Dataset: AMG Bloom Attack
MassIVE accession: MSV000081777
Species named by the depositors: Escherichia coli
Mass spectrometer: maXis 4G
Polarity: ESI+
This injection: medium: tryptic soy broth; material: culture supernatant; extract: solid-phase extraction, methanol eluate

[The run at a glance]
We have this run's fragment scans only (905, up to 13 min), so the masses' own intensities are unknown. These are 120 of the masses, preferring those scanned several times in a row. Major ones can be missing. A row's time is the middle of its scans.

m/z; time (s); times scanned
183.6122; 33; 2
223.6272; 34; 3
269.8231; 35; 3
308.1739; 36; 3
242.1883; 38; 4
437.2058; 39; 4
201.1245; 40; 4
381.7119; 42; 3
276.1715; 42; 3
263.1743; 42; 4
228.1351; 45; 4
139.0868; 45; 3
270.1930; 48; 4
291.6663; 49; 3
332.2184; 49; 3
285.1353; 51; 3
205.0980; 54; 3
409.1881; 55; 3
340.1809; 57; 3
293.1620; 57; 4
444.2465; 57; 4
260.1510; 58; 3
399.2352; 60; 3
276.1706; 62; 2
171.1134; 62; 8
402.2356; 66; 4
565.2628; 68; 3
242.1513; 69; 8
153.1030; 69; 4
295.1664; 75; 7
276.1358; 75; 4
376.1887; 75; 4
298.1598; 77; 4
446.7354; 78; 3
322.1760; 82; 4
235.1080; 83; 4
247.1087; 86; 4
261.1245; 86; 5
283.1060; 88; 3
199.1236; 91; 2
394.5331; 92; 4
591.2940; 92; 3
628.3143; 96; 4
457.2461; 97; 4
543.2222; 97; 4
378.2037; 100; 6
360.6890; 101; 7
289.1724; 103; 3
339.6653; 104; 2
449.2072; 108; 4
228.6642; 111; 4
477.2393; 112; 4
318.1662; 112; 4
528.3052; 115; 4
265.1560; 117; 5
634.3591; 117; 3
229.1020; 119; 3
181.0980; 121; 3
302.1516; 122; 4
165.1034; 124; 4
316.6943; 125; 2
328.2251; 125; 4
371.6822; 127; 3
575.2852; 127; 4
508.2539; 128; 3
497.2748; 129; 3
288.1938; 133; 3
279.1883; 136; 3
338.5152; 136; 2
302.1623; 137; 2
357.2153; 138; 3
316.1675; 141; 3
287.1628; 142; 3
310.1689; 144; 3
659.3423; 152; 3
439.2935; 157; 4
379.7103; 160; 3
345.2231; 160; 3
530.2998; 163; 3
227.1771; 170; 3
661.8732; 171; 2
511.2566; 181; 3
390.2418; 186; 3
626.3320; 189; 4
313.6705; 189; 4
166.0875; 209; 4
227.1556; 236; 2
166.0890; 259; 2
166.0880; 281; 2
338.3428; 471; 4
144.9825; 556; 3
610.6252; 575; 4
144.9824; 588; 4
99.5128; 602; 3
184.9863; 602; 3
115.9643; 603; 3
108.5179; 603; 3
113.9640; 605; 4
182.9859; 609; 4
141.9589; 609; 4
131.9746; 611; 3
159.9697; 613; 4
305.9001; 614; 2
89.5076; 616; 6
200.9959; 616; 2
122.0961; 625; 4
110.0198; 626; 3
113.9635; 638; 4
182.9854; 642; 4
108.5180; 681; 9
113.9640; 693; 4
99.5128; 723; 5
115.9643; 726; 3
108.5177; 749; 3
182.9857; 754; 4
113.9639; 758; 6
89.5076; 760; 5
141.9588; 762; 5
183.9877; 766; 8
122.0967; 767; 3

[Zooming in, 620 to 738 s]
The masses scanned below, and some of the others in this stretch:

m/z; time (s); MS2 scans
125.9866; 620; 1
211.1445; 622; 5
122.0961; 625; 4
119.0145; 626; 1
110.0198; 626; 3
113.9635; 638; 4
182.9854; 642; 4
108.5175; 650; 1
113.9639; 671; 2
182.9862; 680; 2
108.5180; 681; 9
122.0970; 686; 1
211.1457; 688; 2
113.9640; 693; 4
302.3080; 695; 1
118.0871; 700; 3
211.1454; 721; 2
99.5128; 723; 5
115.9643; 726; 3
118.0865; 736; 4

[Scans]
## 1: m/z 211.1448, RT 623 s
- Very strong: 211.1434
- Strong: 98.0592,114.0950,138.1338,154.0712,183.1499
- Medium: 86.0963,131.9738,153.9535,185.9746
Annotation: Best ion formula, uncertain: C11H19N2O2+.

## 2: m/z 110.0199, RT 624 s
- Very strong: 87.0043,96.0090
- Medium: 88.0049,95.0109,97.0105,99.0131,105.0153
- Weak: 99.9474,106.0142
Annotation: Reads as inorganic or metal-containing ion. A better scan would help confirm this. Estimated probability 0.90.

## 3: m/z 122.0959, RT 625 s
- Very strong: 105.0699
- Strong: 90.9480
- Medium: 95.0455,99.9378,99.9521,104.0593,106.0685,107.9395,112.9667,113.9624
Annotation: Composition C8H12N+; not identified further. Estimated probability 0.96. Likely class: Benzene and substituted derivatives. A better scan would help confirm this.
Annotated peaks:
- 105.0699 C8H9+ (loss of NH3)

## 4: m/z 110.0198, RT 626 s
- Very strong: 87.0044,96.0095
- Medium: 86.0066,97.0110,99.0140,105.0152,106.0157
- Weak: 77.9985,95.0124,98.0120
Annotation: Reads as inorganic or metal-containing ion. A better scan would help confirm this. Estimated probability 0.90.

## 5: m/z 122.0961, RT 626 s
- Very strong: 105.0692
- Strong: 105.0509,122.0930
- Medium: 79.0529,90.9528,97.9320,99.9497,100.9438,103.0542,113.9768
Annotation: Composition C8H12N+; not identified further. Estimated probability 0.98. Likely class: Benzene and substituted derivatives. A better scan would help confirm this.
Annotated peaks:
- 105.0692 C8H9+ (loss of NH3)
- 79.0529 C6H7+ (loss of C2H5N)

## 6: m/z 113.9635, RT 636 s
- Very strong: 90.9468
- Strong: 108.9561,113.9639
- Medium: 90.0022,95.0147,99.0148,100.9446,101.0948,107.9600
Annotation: Reads as inorganic or metal-containing ion. Estimated probability 0.80.

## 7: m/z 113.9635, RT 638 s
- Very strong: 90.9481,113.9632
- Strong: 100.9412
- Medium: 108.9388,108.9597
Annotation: Likely iron adduct ion: FeC2H4NO+. Estimated probability 0.96.

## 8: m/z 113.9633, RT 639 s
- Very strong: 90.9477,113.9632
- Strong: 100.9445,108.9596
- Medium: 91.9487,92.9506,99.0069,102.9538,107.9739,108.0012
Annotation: Reads as inorganic or metal-containing ion. Estimated probability 0.80.

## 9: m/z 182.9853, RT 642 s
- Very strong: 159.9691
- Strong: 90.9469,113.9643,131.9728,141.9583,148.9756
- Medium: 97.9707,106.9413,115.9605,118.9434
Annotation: Reads as inorganic or metal-containing ion. Estimated probability 0.80.

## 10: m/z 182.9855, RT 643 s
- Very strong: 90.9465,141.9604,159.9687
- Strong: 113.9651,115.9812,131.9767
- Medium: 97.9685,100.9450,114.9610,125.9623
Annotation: Reads as inorganic or metal-containing ion. Estimated probability 0.80.

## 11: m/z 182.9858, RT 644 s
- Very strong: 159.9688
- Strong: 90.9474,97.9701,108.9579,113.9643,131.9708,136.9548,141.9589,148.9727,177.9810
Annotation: Reads as inorganic or metal-containing ion. Estimated probability 0.80.

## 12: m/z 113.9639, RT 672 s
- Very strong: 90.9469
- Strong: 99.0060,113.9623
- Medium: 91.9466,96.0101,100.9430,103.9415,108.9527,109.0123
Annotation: Likely iron adduct ion: FeC2H4NO+. Estimated probability 0.96.

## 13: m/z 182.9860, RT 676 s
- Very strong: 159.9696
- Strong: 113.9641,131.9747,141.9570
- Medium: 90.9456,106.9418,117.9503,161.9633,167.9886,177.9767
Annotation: Best ion formula, uncertain: C9H4NaOS+. A better scan would help confirm this. Much of the strong signal is not assigned to this ion.

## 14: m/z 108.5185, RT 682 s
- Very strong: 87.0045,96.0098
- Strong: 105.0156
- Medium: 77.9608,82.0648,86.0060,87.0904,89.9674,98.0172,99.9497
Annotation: Unknown.

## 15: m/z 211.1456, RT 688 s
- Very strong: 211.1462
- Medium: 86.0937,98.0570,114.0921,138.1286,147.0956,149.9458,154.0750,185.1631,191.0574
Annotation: Composition C11H19N2O2+; not identified further. A better scan would help confirm this.

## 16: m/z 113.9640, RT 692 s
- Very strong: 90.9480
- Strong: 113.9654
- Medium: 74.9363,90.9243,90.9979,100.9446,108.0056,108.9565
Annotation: Likely iron adduct ion: FeC2H4NO+. Estimated probability 0.96.

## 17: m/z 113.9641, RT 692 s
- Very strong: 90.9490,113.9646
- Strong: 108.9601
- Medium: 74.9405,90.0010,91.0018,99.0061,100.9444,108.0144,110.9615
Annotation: Likely iron adduct ion: FeC2H4NO+. Estimated probability 0.96.

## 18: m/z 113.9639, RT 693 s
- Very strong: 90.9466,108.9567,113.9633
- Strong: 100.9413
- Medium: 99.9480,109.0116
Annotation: Likely iron adduct ion: FeC2H4NO+. Estimated probability 0.96.

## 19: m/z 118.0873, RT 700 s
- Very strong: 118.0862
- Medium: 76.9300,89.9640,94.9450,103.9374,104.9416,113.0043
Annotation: Best ion formula, uncertain: C5H12NO2+.

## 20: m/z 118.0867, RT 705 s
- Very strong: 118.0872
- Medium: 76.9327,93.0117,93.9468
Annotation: Best ion formula, uncertain: C5H12NO2+.

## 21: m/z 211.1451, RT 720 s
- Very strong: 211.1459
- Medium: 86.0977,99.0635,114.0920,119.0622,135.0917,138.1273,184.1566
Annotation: Tentatively Cyclo(proline-leucine), CC(C)CC1NC(=O)C2CCCN2C1=O or a related isomer (C11H18N2O2, [M+H]+). Estimated probability 0.53.
Annotated peaks:
- 211.1459 precursor
- 138.1273 C9H16N+ (loss of C2H3NO2)
- 135.0917 C8H11N2+ (loss of C3H8O2)
- 114.0920 C6H12NO+ (loss of C5H7NO)
- 86.0977 C5H12N+

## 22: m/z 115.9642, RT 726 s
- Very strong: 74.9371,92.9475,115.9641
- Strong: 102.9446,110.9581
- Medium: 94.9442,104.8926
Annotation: Reads as inorganic or metal-containing ion. Estimated probability 0.80.

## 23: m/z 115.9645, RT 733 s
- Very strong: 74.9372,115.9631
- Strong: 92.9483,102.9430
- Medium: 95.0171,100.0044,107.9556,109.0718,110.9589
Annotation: Reads as inorganic or metal-containing ion. Estimated probability 0.80.

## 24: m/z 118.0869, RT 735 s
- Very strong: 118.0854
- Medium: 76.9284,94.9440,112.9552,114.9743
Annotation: Best ion formula, uncertain: C5H12NO2+.

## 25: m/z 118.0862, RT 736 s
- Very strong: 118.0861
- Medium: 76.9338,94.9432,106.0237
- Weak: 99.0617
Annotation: Best ion formula, uncertain: C5H12NO2+.

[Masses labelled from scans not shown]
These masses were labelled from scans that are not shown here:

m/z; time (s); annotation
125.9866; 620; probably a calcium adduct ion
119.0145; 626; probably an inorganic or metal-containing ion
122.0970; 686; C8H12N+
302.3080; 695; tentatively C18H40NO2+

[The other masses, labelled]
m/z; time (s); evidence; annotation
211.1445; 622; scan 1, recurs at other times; tentatively C11H19N2O2+ (perhaps background, or a peak's tail)
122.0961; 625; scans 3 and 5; probably C8H12N+
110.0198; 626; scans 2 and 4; probably an inorganic or metal-containing ion
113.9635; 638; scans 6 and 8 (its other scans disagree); probably an inorganic or metal-containing ion
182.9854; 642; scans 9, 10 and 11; probably an inorganic or metal-containing ion
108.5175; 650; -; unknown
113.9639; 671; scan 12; probably an iron adduct ion
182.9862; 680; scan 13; tentatively C9H4NaOS+ (the spectrum may be mixed)
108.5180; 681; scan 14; unknown
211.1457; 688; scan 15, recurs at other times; probably C11H19N2O2+ (perhaps background, or a peak's tail)
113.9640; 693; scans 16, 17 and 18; probably an iron adduct ion
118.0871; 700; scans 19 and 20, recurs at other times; tentatively C5H12NO2+ (perhaps background, or a peak's tail)
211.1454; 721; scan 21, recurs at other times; tentatively Cyclo(proline-leucine) or an isomer, C11H18N2O2 [M+H]+ (perhaps background, or a peak's tail)
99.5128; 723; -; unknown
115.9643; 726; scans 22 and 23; probably an inorganic or metal-containing ion
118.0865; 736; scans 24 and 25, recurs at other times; tentatively C5H12NO2+ (perhaps background, or a peak's tail)